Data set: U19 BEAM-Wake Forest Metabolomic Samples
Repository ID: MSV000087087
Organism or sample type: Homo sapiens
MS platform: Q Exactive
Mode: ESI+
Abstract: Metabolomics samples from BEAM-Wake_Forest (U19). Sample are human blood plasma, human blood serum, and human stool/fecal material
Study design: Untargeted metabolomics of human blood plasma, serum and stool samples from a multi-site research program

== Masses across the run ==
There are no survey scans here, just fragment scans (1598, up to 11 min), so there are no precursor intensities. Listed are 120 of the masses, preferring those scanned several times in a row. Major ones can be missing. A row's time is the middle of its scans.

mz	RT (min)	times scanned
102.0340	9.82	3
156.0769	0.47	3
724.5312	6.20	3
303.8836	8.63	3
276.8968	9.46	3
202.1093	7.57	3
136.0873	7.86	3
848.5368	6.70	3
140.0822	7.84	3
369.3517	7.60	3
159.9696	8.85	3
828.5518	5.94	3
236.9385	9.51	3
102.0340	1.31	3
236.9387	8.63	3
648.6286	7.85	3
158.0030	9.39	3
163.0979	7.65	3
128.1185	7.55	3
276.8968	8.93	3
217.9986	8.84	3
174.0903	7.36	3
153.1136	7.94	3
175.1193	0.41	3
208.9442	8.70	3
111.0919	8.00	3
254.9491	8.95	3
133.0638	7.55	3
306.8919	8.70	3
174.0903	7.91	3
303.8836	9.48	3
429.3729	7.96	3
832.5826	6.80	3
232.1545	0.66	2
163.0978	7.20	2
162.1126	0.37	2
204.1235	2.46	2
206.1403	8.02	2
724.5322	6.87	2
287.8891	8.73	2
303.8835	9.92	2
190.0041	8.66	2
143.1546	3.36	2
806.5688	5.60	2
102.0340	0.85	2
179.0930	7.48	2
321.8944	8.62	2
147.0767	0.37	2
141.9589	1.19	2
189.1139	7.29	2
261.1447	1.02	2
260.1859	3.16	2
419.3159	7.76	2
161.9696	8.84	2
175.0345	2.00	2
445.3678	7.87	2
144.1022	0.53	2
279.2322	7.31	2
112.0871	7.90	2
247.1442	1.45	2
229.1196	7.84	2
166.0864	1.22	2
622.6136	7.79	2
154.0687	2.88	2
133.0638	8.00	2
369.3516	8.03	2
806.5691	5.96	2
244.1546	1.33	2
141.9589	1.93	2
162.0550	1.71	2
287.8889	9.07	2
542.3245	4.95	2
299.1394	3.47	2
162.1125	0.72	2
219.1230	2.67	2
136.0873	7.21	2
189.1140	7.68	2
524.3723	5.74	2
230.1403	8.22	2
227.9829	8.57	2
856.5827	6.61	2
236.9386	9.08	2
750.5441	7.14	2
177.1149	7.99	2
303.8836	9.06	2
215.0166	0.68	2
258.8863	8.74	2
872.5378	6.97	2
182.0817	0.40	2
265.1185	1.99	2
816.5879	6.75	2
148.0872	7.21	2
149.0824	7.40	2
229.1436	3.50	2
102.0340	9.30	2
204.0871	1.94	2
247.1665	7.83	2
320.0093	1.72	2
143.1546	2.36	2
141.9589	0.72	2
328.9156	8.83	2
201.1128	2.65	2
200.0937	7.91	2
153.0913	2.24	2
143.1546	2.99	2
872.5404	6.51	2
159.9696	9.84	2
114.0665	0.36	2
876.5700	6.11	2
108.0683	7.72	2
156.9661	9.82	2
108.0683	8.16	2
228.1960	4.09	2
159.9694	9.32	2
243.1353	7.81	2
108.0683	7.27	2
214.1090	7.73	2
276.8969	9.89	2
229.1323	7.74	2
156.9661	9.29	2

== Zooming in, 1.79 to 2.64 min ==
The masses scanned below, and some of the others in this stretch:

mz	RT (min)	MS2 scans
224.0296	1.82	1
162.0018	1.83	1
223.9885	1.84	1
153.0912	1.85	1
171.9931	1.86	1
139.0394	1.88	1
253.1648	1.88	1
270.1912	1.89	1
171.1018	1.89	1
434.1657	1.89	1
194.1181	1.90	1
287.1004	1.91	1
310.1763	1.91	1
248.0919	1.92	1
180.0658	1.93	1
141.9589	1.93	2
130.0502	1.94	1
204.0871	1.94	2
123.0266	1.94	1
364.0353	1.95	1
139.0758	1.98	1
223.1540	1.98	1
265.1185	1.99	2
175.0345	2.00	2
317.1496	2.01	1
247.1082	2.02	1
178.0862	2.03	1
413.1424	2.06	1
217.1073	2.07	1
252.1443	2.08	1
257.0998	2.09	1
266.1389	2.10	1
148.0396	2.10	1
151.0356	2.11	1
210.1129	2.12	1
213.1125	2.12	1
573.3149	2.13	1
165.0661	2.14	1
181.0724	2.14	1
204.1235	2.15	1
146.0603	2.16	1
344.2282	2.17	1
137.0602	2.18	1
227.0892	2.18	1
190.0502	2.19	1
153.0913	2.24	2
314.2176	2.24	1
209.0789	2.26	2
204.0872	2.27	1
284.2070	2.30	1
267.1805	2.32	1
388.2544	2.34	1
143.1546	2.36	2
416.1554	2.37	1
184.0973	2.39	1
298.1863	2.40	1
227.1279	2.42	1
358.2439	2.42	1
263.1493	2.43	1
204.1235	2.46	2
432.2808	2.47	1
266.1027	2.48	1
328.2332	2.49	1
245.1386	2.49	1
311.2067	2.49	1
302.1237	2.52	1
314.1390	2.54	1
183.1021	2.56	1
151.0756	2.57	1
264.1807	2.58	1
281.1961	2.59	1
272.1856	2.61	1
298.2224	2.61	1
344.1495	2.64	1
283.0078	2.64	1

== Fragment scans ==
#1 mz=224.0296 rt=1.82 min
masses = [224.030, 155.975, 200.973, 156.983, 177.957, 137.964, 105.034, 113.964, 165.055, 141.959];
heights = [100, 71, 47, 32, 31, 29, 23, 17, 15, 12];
Reads as inorganic or metal-containing ion. Estimated probability 0.80.

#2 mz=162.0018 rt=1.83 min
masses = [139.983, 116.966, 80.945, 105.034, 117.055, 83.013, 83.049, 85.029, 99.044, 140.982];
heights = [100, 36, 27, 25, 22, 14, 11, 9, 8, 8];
By mass alone: 83.013 C4H3O2+.

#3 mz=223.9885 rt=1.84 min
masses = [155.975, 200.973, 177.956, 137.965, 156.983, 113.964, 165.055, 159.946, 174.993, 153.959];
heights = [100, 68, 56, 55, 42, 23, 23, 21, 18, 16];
Reads as inorganic or metal-containing ion. Estimated probability 0.80.

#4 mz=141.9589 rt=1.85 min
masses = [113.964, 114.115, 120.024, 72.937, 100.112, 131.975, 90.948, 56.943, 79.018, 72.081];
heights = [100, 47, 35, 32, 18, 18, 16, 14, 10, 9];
Reads as inorganic or metal-containing ion. Estimated probability 0.80.

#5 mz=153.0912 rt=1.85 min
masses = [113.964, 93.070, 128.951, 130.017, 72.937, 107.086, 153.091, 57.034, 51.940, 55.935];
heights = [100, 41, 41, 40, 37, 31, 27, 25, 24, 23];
Losses from the precursor: CH2O2 to 107.086, C2H4O2 to 93.070. C9H13O2+; most likely C9H12O2 as [M+H]+. No structure assigned. Some main peaks are unassigned, so the spectrum may be mixed.

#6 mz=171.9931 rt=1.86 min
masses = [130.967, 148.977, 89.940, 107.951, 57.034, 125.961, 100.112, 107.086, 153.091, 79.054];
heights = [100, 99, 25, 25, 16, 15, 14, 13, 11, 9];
Reads as inorganic or metal-containing ion. Estimated probability 0.80.

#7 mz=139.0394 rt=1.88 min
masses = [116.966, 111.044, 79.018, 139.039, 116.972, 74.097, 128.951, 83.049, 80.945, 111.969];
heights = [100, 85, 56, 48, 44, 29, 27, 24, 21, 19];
Losses from the precursor: CO to 111.044, C2H4O2 to 79.018. Ion formula C7H7O3+; adduct and structure open. This scan alone may not settle the call. Some main peaks are unassigned, so the spectrum may be mixed.

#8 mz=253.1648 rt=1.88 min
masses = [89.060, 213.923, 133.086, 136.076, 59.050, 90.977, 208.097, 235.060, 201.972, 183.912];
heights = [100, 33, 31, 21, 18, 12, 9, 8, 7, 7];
Fragment formulas: 133.086 C6H13O3+, 89.060 C4H9O2+, 59.050 C3H7O+. C11H25O6+; most likely C11H24O6 as [M+H]+. No structure assigned. Estimated probability 0.97. Likely class: Organooxygen compounds.
Ranked candidates for C11H24O6 [M+H]+: OCCCOCCOCCOCCOCCO (in silico) 0.10; 2,5,8,11,14-Pentaoxahexadecan-16-ol, COCCOCCOCCOCCOCCO 0.05; other 0.85

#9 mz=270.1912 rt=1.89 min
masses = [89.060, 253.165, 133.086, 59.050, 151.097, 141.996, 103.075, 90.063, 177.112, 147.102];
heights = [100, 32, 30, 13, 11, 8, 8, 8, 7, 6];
Appears at about the same time as scan 8, and the two masses fit one molecule, C11H24O6, as [M+H]+ there and [M+NH4]+ here. So this ion is probably C11H28NO6+.
Ranked candidates for C11H24O6 [M+NH4]+: CC(CO)OCCOCCOCCOCCO (in silico) 0.10; CC(O)COCCOCCOCCOCCO 0.10; 2,5,8,11,14-Pentaoxahexadecan-16-ol, COCCOCCOCCOCCOCCO 0.07; other 0.73

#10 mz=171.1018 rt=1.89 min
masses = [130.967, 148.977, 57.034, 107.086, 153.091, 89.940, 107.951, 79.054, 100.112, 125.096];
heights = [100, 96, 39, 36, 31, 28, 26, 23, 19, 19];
Losses from the precursor: H2O to 153.091, CH2O2 to 125.096, CH2O2 + H2O to 107.086. Fragment formulas: 153.091 C9H13O2+, 107.086 C8H11+, 79.054 C6H7+, 57.034 C3H5O+. C9H15O3+; most likely C9H14O3 as [M+H]+. No structure assigned. Some main peaks are unassigned, so the spectrum may be mixed.

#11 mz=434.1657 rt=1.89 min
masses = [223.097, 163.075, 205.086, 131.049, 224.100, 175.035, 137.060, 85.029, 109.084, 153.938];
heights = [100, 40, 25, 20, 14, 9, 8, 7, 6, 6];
C18H28NO11+; most likely C18H24O11 as [M+NH4]+. No structure assigned. Estimated probability 0.97.

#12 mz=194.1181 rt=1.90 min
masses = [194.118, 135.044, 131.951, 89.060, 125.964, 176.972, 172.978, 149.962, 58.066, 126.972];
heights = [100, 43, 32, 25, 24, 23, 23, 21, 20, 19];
Losses from the precursor: C3H9N to 135.044. Ion formula probably C11H16NO2+. This scan alone may not settle the call.

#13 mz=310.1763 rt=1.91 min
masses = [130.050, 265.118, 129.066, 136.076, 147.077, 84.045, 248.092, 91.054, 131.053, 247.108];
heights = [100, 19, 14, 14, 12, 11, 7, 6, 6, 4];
Losses from the precursor: C2H7N to 265.118. Fragment formulas: 265.118 C13H17N2O4+, 130.050 C5H8NO3+. Ion formula probably C15H24N3O4+. Estimated probability 0.89. Likely class: Carboxylic acids and derivatives.

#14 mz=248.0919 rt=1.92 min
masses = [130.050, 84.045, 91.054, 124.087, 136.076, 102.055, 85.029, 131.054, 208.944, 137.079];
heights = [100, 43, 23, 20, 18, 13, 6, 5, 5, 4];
Tentatively N-Phenylacetylglutamic acid, O=C(O)CCC(NC(=O)Cc1ccccc1)C(=O)O or a related isomer (C13H15NO5, [M+H-H2O]+). Estimated probability 0.62. Likely class: Carboxylic acids and derivatives.
Ranked candidates for C13H15NO5 [M+H-H2O]+: N-Phenylacetylglutamic acid, O=C(O)CCC(NC(=O)Cc1ccccc1)C(=O)O 0.44; other 0.56

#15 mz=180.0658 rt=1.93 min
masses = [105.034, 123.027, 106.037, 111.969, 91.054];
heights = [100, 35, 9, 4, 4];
Peaks explained: 105.034 C7H5O+, 91.054 C7H7+. Ion formula C9H10NO3+; adduct and structure open. Estimated probability 1.00. Likely class: Benzene and substituted derivatives.

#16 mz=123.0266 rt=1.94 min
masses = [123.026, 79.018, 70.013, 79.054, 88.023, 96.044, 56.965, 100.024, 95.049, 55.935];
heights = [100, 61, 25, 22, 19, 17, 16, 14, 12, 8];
No confident match or formula.

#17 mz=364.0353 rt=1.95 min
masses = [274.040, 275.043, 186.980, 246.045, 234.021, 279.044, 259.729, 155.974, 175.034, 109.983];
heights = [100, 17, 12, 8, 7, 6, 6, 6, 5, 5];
No annotation.

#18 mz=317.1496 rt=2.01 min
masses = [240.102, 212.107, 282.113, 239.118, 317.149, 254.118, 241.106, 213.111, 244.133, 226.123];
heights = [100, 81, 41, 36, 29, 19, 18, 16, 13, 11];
Fragments: 282.113 C17H16NO3+, 240.102 C15H14NO2+, 212.107 C14H14NO+. Ion formula probably C17H21N2O4+. Estimated probability 0.66.

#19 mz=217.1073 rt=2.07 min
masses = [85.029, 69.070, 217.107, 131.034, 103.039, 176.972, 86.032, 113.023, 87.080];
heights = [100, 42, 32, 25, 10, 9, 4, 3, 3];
Fragment formulas: 131.034 C5H7O4+, 103.039 C4H7O3+, 85.029 C4H5O2+, 69.070 C5H9+. Ion formula probably C10H17O5+. Estimated probability 0.82.

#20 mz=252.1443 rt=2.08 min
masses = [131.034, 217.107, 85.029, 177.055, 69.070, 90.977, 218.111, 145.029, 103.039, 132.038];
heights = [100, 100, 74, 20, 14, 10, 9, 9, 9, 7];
Peaks explained: 217.107 C10H17O5+, 131.034 C5H7O4+, 85.029 C4H5O2+. C10H22NO6+; most likely C10H18O6 as [M+NH4]+. No structure assigned. Estimated probability 0.98.

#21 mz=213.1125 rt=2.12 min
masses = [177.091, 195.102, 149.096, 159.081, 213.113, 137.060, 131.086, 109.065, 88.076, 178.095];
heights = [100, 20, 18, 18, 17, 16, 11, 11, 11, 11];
Peaks explained: 195.102 C11H15O3+, 177.091 C11H13O2+, 149.096 C10H13O+. Ion formula C11H17O4+; adduct and structure open. Estimated probability 1.00.

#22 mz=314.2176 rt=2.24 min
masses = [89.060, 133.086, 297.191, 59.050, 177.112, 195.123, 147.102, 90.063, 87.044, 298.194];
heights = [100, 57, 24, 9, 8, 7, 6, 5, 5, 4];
Fragments: 133.086 C6H13O3+, 89.060 C4H9O2+. C13H32NO7+; most likely C13H28O7 as [M+NH4]+. No structure assigned. Estimated probability 1.00. Likely class: Organooxygen compounds.

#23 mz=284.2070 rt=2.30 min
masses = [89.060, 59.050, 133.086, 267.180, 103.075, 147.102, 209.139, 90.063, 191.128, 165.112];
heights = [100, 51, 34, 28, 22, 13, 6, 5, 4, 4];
Peaks explained: 89.060 C4H9O2+, 59.050 C3H7O+. C12H30NO6+; most likely C12H26O6 as [M+NH4]+. No structure assigned. Estimated probability 1.00. Likely class: Organooxygen compounds.
Ranked candidates for C12H26O6 [M+NH4]+: CC(CO)OCC(C)OCCOCCOCCO (in silico) 0.05; CC(O)COC(C)COCCOCCOCCO (in silico) 0.05; COCCOCCOCCOCCOC(C)CO 0.03; other 0.87

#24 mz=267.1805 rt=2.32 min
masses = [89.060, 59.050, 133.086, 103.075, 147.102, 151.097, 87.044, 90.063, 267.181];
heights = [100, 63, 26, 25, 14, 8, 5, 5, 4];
Appears at about the same time as scan 23, and together they fit one molecule, C12H26O6, as [M+NH4]+ there and [M+H]+ here. So this ion is probably C12H27O6+.

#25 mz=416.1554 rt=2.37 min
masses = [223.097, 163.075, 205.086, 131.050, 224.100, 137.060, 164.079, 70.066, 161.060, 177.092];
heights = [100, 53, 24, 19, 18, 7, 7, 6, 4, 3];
Fragment formulas: 223.097 C12H15O4+, 205.086 C12H13O3+, 163.075 C10H11O2+, 137.060 C8H9O2+, 131.050 C9H7O+. C18H26NO10+; most likely C18H22O10 as [M+NH4]+. No structure assigned. Estimated probability 0.99. Likely class: Organooxygen compounds.
Ranked candidates for C18H22O10 [M+NH4]+: COc1cc(CC2CCC(=O)O2)ccc1OC1OC(C(=O)O)C(O)C(O)C1O 0.25; COc1ccc(CC2CCC(=O)O2)cc1OC1OC(C(=O)O)C(O)C(O)C1O 0.07; other 0.68

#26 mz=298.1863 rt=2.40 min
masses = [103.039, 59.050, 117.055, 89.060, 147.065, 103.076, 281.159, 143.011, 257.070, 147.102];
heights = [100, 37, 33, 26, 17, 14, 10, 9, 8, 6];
Fragment formulas: 103.039 C4H7O3+, 59.050 C3H7O+. Ion formula C12H28NO7+; adduct and structure open. Estimated probability 1.00. Likely class: Carboxylic acids and derivatives.

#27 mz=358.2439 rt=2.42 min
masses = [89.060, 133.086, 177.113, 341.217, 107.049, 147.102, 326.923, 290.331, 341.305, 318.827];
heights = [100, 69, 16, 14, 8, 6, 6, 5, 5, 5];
Fragment formulas: 341.217 C15H33O8+, 177.113 C8H17O4+, 147.102 C7H15O3+, 133.086 C6H13O3+, 107.049 C7H7O+, 89.060 C4H9O2+. C15H36NO8+; most likely C15H32O8 as [M+NH4]+. No structure assigned. Estimated probability 0.97. Likely class: Organooxygen compounds.

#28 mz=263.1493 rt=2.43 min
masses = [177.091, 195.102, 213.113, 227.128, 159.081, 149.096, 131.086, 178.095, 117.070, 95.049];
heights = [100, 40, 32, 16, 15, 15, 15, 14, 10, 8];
Peaks explained: 213.113 C11H17O4+, 195.102 C11H15O3+, 177.091 C11H13O2+. C12H23O6+; most likely C12H22O6 as [M+H]+. No structure assigned. Estimated probability 0.98.

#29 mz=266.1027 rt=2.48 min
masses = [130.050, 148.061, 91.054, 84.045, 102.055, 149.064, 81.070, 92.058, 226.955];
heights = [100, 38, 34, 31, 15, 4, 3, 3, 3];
Peaks explained: 148.061 C5H10NO4+, 130.050 C5H8NO3+, 91.054 C7H7+. N-Phenylacetylglutamic acid, C13H15NO5, [M+H]+, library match (level 2). SMILES O=C(O)CCC(NC(=O)Cc1ccccc1)C(=O)O No standard was run, so an isomer is possible. Compound class: Organic acids and derivatives > Carboxylic acids and derivatives.

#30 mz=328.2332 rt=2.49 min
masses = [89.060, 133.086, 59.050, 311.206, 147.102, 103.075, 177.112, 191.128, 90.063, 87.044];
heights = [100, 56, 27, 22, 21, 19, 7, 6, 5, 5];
C14H34NO7+; most likely C14H30O7 as [M+NH4]+. No structure assigned. Estimated probability 0.98. Likely class: Organooxygen compounds.
Ranked candidates for C14H30O7 [M+NH4]+: OCCCOCCOCCOCCOCCOCCCO 0.10; OCCCOCCCOCCOCCOCCOCCO (in silico) 0.05; CC(O)COC(C)COCCOCCOCCOCCO (in silico) 0.04; other 0.81

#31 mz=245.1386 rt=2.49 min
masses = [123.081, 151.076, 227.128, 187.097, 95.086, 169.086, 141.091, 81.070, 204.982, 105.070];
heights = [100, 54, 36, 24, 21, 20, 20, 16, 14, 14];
Fragments: 227.128 C12H19O4+, 187.097 C9H15O4+, 169.086 C9H13O3+, 151.076 C9H11O2+, 123.081 C8H11O+, 95.086 C7H11+. C12H21O5+; most likely C12H20O5 as [M+H]+. No structure assigned. Estimated probability 0.70.

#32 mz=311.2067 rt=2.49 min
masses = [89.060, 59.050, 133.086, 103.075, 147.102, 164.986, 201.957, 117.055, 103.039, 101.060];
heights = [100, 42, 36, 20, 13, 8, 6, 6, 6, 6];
Appears at about the same time as scan 30, and together they fit one molecule, C14H30O7, as [M+NH4]+ there and [M+H]+ here. The ion is then C14H31O7+.
Ranked candidates for C14H30O7 [M+H]+: CC(O)COC(C)COCCOCCOCCOCCO (in silico) 0.08; CC(CO)OCC(C)OCCOCCOCCOCCO (in silico) 0.07; CC(O)COCCOCCOCCOCCOCC(C)O (in silico) 0.03; other 0.82

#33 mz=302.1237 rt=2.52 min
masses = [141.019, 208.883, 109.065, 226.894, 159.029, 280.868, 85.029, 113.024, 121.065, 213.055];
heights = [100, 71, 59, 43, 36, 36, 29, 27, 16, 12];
Peaks explained: 159.029 C6H7O5+, 141.019 C6H5O4+, 109.065 C7H9O+. [M+NH4]+ of C13H16O7; probably P-cresol glucuronide, Cc1ccc(OC2OC(C(=O)O)C(O)C(O)C2O)cc1 or a near isomer. Estimated probability 0.80. Likely class: Organooxygen compounds.
Ranked candidates for C13H16O7 [M+NH4]+: P-cresol glucuronide, Cc1ccc(OC2OC(C(=O)O)C(O)C(O)C2O)cc1 0.19; 3,4,5-trihydroxy-6-(3-methylphenoxy)oxane-2-carboxylic acid, Cc1cccc(OC2OC(C(=O)O)C(O)C(O)C2O)c1 (in silico) 0.03; other 0.78

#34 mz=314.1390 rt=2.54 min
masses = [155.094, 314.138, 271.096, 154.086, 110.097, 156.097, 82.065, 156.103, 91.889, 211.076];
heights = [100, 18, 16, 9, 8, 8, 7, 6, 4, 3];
Assigned ions: 271.096 C16H15O4+, 154.086 C8H12NO2+, 110.097 C7H12N+. Ion formula probably C18H20NO4+. Estimated probability 0.70.

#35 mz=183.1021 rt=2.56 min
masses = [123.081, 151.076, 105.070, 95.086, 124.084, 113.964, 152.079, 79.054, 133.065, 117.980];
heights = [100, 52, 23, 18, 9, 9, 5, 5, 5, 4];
Ion formula C10H15O3+; adduct and structure open. Possibly formed in the source. Estimated probability 1.00.

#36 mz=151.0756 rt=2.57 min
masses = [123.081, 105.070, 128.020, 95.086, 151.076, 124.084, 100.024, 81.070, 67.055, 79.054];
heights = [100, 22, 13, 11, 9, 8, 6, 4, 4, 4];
Assigned ions: 123.081 C8H11O+, 105.070 C8H9+. Ion formula C9H11O2+; adduct and structure open. Estimated probability 0.96.

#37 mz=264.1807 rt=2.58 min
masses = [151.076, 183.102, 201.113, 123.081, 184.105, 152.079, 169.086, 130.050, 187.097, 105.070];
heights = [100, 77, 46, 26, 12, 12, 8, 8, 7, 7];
Fragment formulas: 201.113 C10H17O4+, 187.097 C9H15O4+, 183.102 C10H15O3+, 169.086 C9H13O3+, 151.076 C9H11O2+, 123.081 C8H11O+. C12H26NO5+; most likely C12H22O5 as [M+NH4]+. No structure assigned. Estimated probability 0.98.

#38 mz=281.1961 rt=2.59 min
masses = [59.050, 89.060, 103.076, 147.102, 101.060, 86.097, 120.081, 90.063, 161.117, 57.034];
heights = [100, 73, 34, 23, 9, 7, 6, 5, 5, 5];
Fragments: 161.117 C8H17O3+, 147.102 C7H15O3+, 103.076 C5H11O2+, 101.060 C5H9O2+, 89.060 C4H9O2+, 59.050 C3H7O+. Ion formula C13H29O6+; adduct and structure open. Estimated probability 1.00. Likely class: Organooxygen compounds.

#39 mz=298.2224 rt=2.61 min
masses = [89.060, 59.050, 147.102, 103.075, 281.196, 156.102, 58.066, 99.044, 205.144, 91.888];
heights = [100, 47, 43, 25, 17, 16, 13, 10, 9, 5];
Fragment formulas: 147.102 C7H15O3+, 89.060 C4H9O2+, 59.050 C3H7O+. C13H32NO6+; most likely C13H28O6 as [M+NH4]+. No structure assigned. Estimated probability 0.96. Likely class: Organooxygen compounds.
Ranked candidates for C13H28O6 [M+NH4]+: COCCOCCCOCCOCCOCCOC (in silico) 0.09; OCCCOCCCOCCCOCCOCCO (in silico) 0.03; other 0.88

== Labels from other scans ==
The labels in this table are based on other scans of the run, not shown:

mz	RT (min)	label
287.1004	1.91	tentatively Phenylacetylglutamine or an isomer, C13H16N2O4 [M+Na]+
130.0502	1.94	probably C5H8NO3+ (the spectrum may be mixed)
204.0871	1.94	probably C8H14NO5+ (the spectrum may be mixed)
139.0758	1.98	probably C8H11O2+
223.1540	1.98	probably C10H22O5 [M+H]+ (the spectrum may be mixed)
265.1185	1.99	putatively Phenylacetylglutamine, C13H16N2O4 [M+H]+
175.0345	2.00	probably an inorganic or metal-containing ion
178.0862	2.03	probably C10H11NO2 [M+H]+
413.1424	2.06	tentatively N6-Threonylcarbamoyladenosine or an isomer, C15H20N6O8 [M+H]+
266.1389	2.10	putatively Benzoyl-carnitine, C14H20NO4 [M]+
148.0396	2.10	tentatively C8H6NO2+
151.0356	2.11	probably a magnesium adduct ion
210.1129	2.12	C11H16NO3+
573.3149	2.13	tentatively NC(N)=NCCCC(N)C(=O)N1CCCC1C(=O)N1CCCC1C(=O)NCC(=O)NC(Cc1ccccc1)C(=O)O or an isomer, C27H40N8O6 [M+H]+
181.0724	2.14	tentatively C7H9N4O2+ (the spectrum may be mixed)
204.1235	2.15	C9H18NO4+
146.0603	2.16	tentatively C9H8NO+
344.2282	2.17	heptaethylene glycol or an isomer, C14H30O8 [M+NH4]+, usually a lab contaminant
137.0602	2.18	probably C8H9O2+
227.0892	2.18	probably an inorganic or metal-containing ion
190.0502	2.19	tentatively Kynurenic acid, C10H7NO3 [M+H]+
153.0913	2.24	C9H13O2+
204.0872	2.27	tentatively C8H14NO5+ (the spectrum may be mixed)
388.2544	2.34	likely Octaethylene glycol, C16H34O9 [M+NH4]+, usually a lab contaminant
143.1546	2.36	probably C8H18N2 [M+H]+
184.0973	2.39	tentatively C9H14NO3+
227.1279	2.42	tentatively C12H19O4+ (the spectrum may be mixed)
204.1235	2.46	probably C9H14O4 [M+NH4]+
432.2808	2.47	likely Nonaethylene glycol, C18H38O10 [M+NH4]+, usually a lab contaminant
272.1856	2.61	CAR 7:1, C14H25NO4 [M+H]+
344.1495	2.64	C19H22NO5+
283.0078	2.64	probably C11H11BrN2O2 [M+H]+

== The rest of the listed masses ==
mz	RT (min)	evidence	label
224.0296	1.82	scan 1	probably an inorganic or metal-containing ion
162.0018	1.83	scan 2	unknown
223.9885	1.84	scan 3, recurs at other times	probably an inorganic or metal-containing ion (perhaps background, or a peak's tail)
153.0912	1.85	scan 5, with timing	probably [M+H-H2O]+ of the molecule that gives 171.1018 (C9H14O3)
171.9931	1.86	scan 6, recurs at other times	probably an inorganic or metal-containing ion (perhaps background, or a peak's tail)
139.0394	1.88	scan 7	probably C7H7O3+ (the spectrum may be mixed)
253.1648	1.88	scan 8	probably C11H24O6 [M+H]+
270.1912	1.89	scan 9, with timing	probably [M+NH4]+ of the molecule that gives 253.1648 (C11H24O6)
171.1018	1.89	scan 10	probably C9H14O3 [M+H]+ (the spectrum may be mixed)
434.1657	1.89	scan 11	probably C18H24O11 [M+NH4]+
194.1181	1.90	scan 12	tentatively C11H16NO2+
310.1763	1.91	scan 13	tentatively C15H24N3O4+
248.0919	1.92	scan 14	tentatively N-Phenylacetylglutamic acid or an isomer, C13H15NO5 [M+H-H2O]+
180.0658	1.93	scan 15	C9H10NO3+
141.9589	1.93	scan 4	probably an inorganic or metal-containing ion
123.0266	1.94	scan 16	unknown
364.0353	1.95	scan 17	unknown
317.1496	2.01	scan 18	tentatively C17H21N2O4+
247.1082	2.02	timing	probably [M+H-H2O]+ of the molecule that gives 265.1185 (putatively Phenylacetylglutamine)
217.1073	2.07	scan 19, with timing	probably [M+H-H2O]+ of the molecule that gives 252.1443 (C10H18O6)
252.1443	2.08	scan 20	probably C10H18O6 [M+NH4]+
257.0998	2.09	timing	probably [M+Na]+ of the molecule that gives 252.1443 (C10H18O6)
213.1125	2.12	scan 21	C11H17O4+
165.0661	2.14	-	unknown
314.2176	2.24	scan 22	probably C13H28O7 [M+NH4]+
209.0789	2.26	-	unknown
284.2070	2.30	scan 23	probably C12H26O6 [M+NH4]+
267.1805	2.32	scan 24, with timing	probably [M+H]+ of the molecule that gives 284.2070 (C12H26O6)
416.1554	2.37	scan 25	probably C18H22O10 [M+NH4]+
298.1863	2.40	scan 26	C12H28NO7+
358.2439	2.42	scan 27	probably C15H32O8 [M+NH4]+
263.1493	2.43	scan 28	probably C12H22O6 [M+H]+
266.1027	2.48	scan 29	putatively N-Phenylacetylglutamic acid, C13H15NO5 [M+H]+
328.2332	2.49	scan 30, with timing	probably [M+NH4]+ of the molecule that gives 311.2067 (C14H30O7)
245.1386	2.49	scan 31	probably C12H20O5 [M+H]+
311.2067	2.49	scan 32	probably C14H30O7 [M+H]+
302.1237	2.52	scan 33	likely P-cresol glucuronide or an isomer, C13H16O7 [M+NH4]+
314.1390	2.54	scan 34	tentatively C18H20NO4+
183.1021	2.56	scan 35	C10H15O3+
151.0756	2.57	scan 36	C9H11O2+
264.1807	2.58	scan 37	probably C12H22O5 [M+NH4]+
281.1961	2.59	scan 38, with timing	probably [M+H]+ of the molecule that gives 298.2224 (C13H28O6), in a PEG-type series, so probably a contaminant
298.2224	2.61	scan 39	probably C13H28O6 [M+NH4]+, in a PEG-type series, so probably a contaminant

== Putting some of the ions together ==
- At 1.88 min, 2 masses probably come from one molecule, C11H24O6: 253.1648 [M+H]+ and 270.1912 [M+NH4]+.
- At 1.89 min, 2 masses probably come from one molecule, C9H14O3: 171.1018 [M+H]+ and 153.0912 [M+H-H2O]+.
- At 1.99 min, 2 masses probably come from one molecule, putatively Phenylacetylglutamine (C13H16N2O4): 265.1185 [M+H]+ and 247.1082 [M+H-H2O]+.
- At 2.08 min, 3 masses probably come from one molecule, C10H18O6: 252.1443 [M+NH4]+, 257.0998 [M+Na]+ and 217.1073 [M+H-H2O]+.
- At 2.30 min, 2 masses probably come from one molecule, C12H26O6: 284.2070 [M+NH4]+ and 267.1805 [M+H]+.
- At 2.49 min, 2 masses probably come from one molecule, C14H30O7: 311.2067 [M+H]+ and 328.2332 [M+NH4]+.
- At 2.61 min, 2 masses probably come from one molecule, C13H28O6, in a PEG-type series, so probably a contaminant: 298.2224 [M+NH4]+ and 281.1961 [M+H]+.